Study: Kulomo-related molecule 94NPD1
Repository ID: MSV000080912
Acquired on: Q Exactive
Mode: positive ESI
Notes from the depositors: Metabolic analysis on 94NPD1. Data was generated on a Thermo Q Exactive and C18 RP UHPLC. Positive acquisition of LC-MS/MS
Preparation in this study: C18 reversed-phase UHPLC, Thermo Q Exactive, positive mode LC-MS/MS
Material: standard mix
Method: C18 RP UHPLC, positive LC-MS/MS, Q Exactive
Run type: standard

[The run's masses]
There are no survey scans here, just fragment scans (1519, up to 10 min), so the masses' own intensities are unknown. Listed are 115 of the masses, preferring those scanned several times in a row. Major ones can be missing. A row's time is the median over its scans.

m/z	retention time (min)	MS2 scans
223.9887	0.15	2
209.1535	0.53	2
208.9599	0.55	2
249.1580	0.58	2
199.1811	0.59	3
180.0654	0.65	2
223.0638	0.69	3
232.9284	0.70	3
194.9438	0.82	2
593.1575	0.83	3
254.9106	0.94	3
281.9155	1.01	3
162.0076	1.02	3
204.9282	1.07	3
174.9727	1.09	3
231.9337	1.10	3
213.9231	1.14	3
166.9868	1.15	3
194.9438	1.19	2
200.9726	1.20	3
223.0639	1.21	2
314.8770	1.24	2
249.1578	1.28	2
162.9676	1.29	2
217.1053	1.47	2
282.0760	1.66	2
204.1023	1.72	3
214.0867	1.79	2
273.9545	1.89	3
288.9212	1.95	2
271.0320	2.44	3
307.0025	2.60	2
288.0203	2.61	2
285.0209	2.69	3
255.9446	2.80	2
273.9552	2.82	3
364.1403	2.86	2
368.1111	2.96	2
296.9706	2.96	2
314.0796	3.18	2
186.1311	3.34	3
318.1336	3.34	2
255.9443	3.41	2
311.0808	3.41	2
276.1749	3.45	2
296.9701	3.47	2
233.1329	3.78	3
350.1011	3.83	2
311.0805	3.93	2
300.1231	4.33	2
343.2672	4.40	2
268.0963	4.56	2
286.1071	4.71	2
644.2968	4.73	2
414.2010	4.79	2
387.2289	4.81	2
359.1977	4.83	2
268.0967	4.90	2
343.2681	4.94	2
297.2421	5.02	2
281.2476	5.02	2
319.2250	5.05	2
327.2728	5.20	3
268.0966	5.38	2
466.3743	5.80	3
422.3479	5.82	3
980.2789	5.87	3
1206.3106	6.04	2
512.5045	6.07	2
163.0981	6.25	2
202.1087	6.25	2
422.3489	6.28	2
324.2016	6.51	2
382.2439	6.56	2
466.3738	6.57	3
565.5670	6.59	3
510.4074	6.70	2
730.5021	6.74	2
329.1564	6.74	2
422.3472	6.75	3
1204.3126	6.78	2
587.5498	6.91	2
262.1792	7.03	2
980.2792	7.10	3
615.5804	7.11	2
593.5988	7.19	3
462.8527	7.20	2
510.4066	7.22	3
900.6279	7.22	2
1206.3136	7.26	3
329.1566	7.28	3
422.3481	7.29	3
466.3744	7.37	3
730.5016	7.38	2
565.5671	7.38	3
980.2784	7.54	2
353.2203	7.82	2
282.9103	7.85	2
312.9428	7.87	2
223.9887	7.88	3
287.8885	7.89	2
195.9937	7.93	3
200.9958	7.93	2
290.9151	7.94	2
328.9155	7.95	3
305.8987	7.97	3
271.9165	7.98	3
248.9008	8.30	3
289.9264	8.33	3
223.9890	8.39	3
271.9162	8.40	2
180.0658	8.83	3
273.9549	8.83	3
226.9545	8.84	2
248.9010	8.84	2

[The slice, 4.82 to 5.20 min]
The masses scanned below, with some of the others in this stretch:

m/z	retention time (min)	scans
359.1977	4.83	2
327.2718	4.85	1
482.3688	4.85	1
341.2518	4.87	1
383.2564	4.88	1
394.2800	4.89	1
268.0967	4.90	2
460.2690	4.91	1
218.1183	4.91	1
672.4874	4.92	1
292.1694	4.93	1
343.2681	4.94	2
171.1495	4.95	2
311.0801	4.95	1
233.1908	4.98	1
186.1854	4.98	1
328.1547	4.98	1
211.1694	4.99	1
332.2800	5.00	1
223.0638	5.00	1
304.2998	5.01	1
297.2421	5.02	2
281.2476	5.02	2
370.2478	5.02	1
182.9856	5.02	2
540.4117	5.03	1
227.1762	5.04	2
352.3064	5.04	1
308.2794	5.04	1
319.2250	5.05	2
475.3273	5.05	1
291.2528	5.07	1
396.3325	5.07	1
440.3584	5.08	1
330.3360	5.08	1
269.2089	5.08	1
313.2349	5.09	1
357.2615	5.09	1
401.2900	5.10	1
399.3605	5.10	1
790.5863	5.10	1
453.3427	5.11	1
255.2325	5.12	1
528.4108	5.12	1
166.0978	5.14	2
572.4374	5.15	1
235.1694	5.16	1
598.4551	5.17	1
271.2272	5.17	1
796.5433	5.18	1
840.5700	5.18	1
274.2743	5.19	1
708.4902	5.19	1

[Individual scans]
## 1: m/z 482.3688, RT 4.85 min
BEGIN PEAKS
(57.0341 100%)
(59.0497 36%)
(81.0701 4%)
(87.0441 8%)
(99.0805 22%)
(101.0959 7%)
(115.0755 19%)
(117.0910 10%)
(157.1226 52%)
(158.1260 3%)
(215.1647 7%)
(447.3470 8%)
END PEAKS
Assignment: Fragments: 157.1226 C9H17O2+, 57.0341 C3H5O+. C24H52NO8+; most likely C24H48O8 as [M+NH4]+. No structure assigned. (p = 0.87).
Possible structures for C24H48O8 [M+NH4]+ (probability):
  0.22 C=CCOCC(C)OCC(C)OCC(C)OCC(C)OCC(C)OCC(C)OCC(C)O (in silico)
  0.78 other

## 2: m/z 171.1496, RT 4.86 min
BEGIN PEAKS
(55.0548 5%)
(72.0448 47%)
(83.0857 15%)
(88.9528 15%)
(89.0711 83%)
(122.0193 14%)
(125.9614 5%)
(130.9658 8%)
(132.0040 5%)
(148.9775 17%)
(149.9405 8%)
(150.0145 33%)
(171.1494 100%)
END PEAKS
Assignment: Fragments: 89.0711 C3H9N2O+, 83.0857 C6H11+, 72.0448 C3H6NO+. Tentatively 3-Cyclohexyl-1,1-dimethylurea, CN(C)C(=O)NC1CCCCC1 (C9H18N2O, [M+H]+). (p = 0.62).
Possible structures for C9H18N2O [M+H]+ (probability):
  0.62 3-Cyclohexyl-1,1-dimethylurea, CN(C)C(=O)NC1CCCCC1
  0.38 other

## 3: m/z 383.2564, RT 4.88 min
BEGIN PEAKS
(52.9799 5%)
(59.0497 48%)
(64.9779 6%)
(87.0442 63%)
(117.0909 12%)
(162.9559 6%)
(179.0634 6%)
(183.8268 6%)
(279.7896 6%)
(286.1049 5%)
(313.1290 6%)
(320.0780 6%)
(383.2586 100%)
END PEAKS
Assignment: By mass alone: 87.0442 C4H7O2+, 59.0497 C3H7O+. Tentative formulas, best first: C18H40O6P+ 0.35; C25H35O3+ 0.19. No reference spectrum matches.

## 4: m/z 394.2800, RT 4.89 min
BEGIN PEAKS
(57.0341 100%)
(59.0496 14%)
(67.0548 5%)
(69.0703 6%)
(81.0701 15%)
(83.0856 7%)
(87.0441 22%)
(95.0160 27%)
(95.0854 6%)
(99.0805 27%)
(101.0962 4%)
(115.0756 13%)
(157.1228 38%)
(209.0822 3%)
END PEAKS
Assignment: Fragments: 157.1228 C9H17O2+, 99.0805 C6H11O+, 57.0341 C3H5O+. Best ion formula, uncertain: C19H40NO7+. (p = 0.50)

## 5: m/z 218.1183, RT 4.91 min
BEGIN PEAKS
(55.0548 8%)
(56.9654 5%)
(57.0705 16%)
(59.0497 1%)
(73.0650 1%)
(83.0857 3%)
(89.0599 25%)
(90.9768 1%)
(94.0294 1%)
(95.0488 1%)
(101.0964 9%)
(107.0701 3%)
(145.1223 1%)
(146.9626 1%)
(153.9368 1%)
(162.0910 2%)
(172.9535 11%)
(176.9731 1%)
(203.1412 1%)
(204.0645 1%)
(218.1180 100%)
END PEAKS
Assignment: By mass alone: 83.0857 C6H11+, 59.0497 C3H7O+, 57.0705 C4H9+, 55.0548 C4H7+. Formula: undetermined. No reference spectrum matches.

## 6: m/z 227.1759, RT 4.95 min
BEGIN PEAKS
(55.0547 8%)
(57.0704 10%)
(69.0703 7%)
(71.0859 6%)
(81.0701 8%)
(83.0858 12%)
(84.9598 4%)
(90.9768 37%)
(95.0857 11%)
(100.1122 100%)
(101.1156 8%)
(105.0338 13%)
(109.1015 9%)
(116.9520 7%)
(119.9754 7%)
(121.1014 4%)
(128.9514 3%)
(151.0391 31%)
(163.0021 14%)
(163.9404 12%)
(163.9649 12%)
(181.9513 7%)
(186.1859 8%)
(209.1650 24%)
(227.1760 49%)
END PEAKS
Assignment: Precursor loses H2O to 209.1650. Assigned product ions: 209.1650 C12H21N2O+, 105.0338 C7H5O+, 100.1122 C6H14N+, 95.0857 C7H11+, 83.0858 C6H11+, 57.0704 C4H9+. Best ion formula, uncertain: C12H23N2O2+. (p = 0.86).
Possible structures for C12H22N2O2 [M+H]+ (probability):
  0.26 1,8-diazacyclotetradecane-2,7-dione, O=C1CCCCC(=O)NCCCCCCN1
  0.04 3-(2-methylbutyl)-6-propan-2-ylpiperazine-2,5-dione, CCC(C)CC1NC(=O)C(C(C)C)NC1=O
  0.04 3-pentyl-6-propan-2-ylpiperazine-2,5-dione, CCCCCC1NC(=O)C(C(C)C)NC1=O
  0.66 other

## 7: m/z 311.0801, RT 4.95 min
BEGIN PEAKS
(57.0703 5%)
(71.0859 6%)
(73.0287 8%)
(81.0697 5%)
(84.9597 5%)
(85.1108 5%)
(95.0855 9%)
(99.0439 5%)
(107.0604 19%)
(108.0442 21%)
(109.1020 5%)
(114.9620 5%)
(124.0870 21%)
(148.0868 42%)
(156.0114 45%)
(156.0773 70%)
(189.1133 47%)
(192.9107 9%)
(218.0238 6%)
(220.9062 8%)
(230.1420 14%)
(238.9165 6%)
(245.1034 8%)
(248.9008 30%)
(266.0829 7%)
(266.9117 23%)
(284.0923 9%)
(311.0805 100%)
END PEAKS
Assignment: Peaks explained: 189.1133 C10H13N4+, 156.0773 C6H10N3O2+, 156.0114 C6H6NO2S+, 148.0868 C8H10N3+. Tentatively Sulfadimethoxine, COc1cc(NS(=O)(=O)c2ccc(N)cc2)nc(OC)n1 (C12H14N4O4S, [M+H]+). (p = 0.58).
Possible structures for C12H14N4O4S [M+H]+ (probability):
  0.58 Sulfadimethoxine, COc1cc(NS(=O)(=O)c2ccc(N)cc2)nc(OC)n1
  0.20 Sulfadoxine, COc1ncnc(NS(=O)(=O)c2ccc(N)cc2)c1OC
  0.04 sulphamoprine, COc1cc(OC)nc(NS(=O)(=O)c2ccc(N)cc2)n1
  0.18 other

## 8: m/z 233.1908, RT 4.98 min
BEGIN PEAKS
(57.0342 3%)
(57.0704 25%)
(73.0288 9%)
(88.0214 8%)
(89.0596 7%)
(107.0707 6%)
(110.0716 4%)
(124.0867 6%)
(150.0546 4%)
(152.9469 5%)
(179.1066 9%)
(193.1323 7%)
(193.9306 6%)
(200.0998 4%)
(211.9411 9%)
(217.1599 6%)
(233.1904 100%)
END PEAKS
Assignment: Best ion formula, uncertain: C16H25O+. The call may need more than this one scan.

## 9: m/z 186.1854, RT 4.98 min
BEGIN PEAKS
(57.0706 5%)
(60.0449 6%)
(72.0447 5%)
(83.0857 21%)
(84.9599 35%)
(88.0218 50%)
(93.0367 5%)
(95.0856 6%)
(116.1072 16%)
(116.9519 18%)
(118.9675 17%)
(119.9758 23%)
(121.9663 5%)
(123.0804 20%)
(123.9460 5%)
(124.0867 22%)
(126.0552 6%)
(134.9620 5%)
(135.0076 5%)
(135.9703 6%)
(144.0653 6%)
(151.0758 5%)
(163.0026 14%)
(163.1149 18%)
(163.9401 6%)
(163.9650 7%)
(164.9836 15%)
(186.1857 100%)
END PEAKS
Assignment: Best ion formula, uncertain: C11H24NO+. A better scan would help confirm this. Some main peaks are unassigned, so the spectrum may be mixed.

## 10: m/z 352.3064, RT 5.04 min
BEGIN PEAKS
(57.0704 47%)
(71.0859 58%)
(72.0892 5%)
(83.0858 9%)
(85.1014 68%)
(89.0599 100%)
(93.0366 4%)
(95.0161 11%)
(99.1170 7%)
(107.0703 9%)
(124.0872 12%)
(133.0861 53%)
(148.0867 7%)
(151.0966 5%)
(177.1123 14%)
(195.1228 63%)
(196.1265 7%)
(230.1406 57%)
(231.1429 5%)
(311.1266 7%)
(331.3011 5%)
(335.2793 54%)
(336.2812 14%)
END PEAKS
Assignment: Precursor loses NH3 to 335.2793. Assigned ions: 335.2793 C18H39O5+, 195.1228 C8H19O5+, 107.0703 C4H11O3+, 85.1014 C6H13+, 71.0859 C5H11+, 57.0704 C4H9+. [M+NH4]+ of C18H38O5; a weak lead is 2-[2-[2-(2-decoxyethoxy)ethoxy]ethoxy]ethanol, CCCCCCCCCCOCCOCCOCCOCCO or something close to it. (p = 0.55)

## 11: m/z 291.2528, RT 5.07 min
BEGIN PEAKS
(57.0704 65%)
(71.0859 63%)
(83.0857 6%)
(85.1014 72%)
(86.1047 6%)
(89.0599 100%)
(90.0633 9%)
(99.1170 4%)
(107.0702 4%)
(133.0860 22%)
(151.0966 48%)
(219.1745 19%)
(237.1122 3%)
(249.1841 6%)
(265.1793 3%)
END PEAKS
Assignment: Fragments: 151.0966 C6H15O4+, 85.1014 C6H13+, 71.0859 C5H11+, 57.0704 C4H9+. [M+H]+ of C16H34O4; a weak lead is 2-[2-(2-decoxyethoxy)ethoxy]ethanol, CCCCCCCCCCOCCOCCOCCO or something close to it. (p = 0.53) Class: Organooxygen compounds.

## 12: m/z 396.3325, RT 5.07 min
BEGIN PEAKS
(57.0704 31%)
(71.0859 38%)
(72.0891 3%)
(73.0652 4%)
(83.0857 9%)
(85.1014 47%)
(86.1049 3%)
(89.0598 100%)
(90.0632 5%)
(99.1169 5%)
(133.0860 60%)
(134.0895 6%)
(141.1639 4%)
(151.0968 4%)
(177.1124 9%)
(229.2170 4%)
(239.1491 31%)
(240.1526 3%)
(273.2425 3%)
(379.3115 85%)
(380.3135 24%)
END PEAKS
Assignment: Fragments: 239.1491 C10H23O6+, 133.0860 C6H13O3+, 89.0598 C4H9O2+, 85.1014 C6H13+, 71.0859 C5H11+, 57.0704 C4H9+. [M+NH4]+ of C20H42O6; a weak lead is 2-[2-[2-[2-(2-decoxyethoxy)ethoxy]ethoxy]ethoxy]ethanol, CCCCCCCCCCOCCOCCOCCOCCOCCO or something close to it. (p = 0.52)

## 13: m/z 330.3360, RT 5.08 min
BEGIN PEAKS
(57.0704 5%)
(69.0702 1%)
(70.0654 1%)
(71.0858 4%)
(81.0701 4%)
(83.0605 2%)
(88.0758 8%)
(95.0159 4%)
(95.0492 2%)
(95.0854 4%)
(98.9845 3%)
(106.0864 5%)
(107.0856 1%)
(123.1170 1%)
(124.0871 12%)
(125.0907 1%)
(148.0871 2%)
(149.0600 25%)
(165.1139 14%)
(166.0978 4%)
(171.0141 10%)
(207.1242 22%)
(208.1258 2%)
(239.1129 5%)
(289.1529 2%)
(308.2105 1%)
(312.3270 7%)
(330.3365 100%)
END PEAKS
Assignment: Precursor loses H2O to 312.3270. Best ion formula, uncertain: C20H44NO2+. The call may need more than this one scan.

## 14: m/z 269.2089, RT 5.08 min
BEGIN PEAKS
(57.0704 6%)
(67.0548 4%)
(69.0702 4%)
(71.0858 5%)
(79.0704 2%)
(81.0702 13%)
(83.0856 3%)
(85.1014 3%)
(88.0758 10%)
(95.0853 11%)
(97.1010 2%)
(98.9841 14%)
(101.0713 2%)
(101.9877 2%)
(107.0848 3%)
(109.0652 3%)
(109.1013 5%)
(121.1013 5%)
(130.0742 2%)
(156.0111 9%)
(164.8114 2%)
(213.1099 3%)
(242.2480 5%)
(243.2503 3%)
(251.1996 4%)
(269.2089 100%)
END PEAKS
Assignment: Precursor loses H2O to 251.1996. By mass alone: 85.1014 C6H13+, 71.0858 C5H11+, 69.0702 C5H9+, 67.0548 C5H7+, 57.0704 C4H9+. Formula: undetermined. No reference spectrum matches.

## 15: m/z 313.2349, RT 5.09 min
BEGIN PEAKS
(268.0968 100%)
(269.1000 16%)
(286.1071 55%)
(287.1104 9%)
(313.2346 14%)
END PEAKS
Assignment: Comes out with scan 11, and the two masses fit one molecule, C16H34O4, as [M+H]+ there and [M+Na]+ here. The ion is then C16H34NaO4+.

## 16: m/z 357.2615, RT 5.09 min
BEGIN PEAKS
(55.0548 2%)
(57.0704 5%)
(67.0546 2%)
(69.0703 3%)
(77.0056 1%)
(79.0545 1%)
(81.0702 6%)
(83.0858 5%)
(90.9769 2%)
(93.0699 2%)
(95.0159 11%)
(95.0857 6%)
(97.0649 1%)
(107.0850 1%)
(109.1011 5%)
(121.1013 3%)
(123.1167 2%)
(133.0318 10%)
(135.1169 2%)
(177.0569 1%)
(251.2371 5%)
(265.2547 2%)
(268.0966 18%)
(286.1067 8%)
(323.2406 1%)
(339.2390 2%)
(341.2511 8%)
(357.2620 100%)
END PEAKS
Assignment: Appears at about the same time as scan 10, and together they fit one molecule, C18H38O5, as [M+NH4]+ there and [M+Na]+ here. The ion is then C18H38NaO5+.

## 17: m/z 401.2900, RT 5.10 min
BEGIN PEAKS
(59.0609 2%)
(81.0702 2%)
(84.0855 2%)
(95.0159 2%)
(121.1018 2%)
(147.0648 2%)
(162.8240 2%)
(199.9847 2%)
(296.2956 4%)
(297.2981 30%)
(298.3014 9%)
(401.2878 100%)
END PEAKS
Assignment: Appears at about the same time as scan 12, and the two masses fit one molecule, C20H42O6, as [M+NH4]+ there and [M+Na]+ here. So this ion is probably C20H42NaO6+.

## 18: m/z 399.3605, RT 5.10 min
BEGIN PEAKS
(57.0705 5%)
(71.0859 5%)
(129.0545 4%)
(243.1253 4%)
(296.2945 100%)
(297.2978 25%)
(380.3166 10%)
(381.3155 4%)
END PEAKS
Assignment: Peaks explained: 296.2945 C19H38NO+, 71.0859 C5H11+, 57.0705 C4H9+. [M+H]+ of C23H46N2O3; probably pendecamaine, CCCCCCCCCCCCCCCC(=O)NCCC[N+](C)(C)CC(=O)[O-] or a near isomer. (p = 0.79)

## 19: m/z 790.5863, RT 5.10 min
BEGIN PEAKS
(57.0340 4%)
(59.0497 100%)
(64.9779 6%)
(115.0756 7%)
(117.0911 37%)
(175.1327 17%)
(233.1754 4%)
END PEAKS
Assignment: Fragment formulas: 175.1327 C9H19O3+, 117.0911 C6H13O2+, 115.0756 C6H11O2+, 59.0497 C3H7O+. Likely CC(O)COC(C)COC(C)COC(C)COC(C)COC(C)COC(C)COC(C)COC(C)COC(C)COC(C)COC(C)COC(C)CO (C39H80O14, [M+NH4]+). (p = 0.77).
Possible structures for C39H80O14 [M+NH4]+ (probability):
  0.77 CC(O)COC(C)COC(C)COC(C)COC(C)COC(C)COC(C)COC(C)COC(C)COC(C)COC(C)COC(C)COC(C)CO
  0.23 other

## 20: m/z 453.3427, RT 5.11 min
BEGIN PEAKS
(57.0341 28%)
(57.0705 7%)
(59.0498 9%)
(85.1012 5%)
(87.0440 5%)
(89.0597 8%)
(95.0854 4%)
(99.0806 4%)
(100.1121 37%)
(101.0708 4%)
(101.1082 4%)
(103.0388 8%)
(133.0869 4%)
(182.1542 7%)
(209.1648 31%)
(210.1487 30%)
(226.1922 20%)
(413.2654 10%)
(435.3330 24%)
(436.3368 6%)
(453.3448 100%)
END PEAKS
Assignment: Precursor loses H2O to 435.3330. Fragments: 210.1487 C12H20NO2+, 209.1648 C12H21N2O+, 100.1121 C6H14N+, 57.0341 C3H5O+. Best ion formula, uncertain: C24H45N4O4+. (p = 0.78)

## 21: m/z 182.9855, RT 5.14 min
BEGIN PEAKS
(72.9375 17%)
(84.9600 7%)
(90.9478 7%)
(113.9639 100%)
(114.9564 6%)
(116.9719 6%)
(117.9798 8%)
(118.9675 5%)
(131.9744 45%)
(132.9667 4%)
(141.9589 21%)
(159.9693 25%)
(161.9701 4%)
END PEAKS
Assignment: Likely inorganic or metal-containing ion. (p = 0.80)

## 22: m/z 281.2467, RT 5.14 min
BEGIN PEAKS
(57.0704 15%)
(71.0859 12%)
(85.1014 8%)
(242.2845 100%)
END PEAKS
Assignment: Assigned product ions: 71.0859 C5H11+, 57.0704 C4H9+. Composition C18H33O2+; not identified further. Some main peaks are unassigned, so the spectrum may be mixed.

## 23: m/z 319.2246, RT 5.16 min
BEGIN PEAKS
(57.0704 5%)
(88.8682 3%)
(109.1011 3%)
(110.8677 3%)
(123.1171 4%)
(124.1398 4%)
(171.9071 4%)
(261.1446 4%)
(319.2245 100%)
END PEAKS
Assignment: Composition C18H32NaO3+; not identified further. This ion alone may not settle the call.

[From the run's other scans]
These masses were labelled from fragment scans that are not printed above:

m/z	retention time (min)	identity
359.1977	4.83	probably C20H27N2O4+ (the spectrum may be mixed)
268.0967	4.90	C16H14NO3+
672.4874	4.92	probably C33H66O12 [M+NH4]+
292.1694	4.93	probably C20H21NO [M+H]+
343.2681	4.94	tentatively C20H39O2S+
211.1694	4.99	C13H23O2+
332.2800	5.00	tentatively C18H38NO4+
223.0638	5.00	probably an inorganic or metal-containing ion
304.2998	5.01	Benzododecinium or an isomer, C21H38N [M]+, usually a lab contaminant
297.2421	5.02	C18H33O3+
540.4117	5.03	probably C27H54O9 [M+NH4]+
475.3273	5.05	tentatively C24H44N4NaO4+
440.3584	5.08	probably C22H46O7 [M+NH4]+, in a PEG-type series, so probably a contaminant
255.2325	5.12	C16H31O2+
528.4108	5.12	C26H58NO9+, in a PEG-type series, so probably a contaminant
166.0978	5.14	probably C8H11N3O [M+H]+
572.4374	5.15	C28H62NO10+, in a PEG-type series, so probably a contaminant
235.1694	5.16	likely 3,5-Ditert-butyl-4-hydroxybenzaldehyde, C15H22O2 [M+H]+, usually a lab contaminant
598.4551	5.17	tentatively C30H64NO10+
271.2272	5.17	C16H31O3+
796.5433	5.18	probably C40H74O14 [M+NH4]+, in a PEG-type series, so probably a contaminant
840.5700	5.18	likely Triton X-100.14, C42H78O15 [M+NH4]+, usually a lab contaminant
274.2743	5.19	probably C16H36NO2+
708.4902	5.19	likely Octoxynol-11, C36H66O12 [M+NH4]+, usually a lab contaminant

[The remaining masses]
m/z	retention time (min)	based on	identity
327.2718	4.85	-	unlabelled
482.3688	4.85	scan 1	probably C24H48O8 [M+NH4]+
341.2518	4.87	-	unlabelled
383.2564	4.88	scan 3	unlabelled
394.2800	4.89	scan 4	tentatively C19H40NO7+
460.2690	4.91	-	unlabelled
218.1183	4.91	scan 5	unlabelled
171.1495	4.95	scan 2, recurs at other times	tentatively 3-Cyclohexyl-1,1-dimethylurea, C9H18N2O [M+H]+ (perhaps background, or a peak's tail)
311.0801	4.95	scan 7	tentatively Sulfadimethoxine, C12H14N4O4S [M+H]+, often an added standard
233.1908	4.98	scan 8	tentatively C16H25O+
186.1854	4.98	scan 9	tentatively C11H24NO+ (the spectrum may be mixed)
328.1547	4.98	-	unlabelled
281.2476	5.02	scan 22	probably C18H33O2+ (the spectrum may be mixed)
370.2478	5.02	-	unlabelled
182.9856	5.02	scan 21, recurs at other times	probably an inorganic or metal-containing ion (perhaps background, or a peak's tail)
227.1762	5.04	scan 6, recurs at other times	tentatively C12H23N2O2+ (perhaps background, or a peak's tail)
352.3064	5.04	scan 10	tentatively 2-[2-[2-(2-decoxyethoxy)ethoxy]ethoxy]ethanol or an isomer, C18H38O5 [M+NH4]+, usually a lab contaminant
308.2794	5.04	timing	probably [M+NH4]+ of the molecule that gives 291.2528 (tentatively 2-[2-(2-decoxyethoxy)ethoxy]ethanol or an isomer), usually a lab contaminant
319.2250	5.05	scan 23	probably C18H32NaO3+
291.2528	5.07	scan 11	tentatively 2-[2-(2-decoxyethoxy)ethoxy]ethanol or an isomer, C16H34O4 [M+H]+, usually a lab contaminant
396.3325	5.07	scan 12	tentatively 2-[2-[2-[2-(2-decoxyethoxy)ethoxy]ethoxy]ethoxy]ethanol or an isomer, C20H42O6 [M+NH4]+, usually a lab contaminant
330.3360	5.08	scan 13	tentatively C20H44NO2+
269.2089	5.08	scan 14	unlabelled
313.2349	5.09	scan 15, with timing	probably [M+Na]+ of the molecule that gives 291.2528 (tentatively 2-[2-(2-decoxyethoxy)ethoxy]ethanol or an isomer), usually a lab contaminant
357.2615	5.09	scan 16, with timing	probably [M+Na]+ of the molecule that gives 352.3064 (C18H38O5), usually a lab contaminant
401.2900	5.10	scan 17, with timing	probably [M+Na]+ of the molecule that gives 396.3325 (C20H42O6), usually a lab contaminant
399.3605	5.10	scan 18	likely pendecamaine or an isomer, C23H46N2O3 [M+H]+, usually a lab contaminant
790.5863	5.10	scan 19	likely CC(O)COC(C)COC(C)COC(C)COC(C)COC(C)COC(C)COC(C)COC(C)COC(C)COC(C)COC(C)COC(C)CO, C39H80O14 [M+NH4]+, usually a lab contaminant
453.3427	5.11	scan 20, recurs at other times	tentatively C24H45N4O4+ (perhaps background, or a peak's tail)

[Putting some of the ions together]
- At 5.04 min, 2 masses probably come from one molecule, tentatively 2-[2-[2-(2-decoxyethoxy)ethoxy]ethoxy]ethanol or an isomer (C18H38O5), usually a lab contaminant: 352.3064 [M+NH4]+ and 357.2615 [M+Na]+.
- At 5.07 min, 3 masses probably come from one molecule, tentatively 2-[2-(2-decoxyethoxy)ethoxy]ethanol or an isomer (C16H34O4), usually a lab contaminant: 291.2528 [M+H]+, 313.2349 [M+Na]+ and 308.2794 [M+NH4]+.
- At 5.07 min, 2 masses probably come from one molecule, tentatively 2-[2-[2-[2-(2-decoxyethoxy)ethoxy]ethoxy]ethoxy]ethanol or an isomer (C20H42O6), usually a lab contaminant: 396.3325 [M+NH4]+ and 401.2900 [M+Na]+.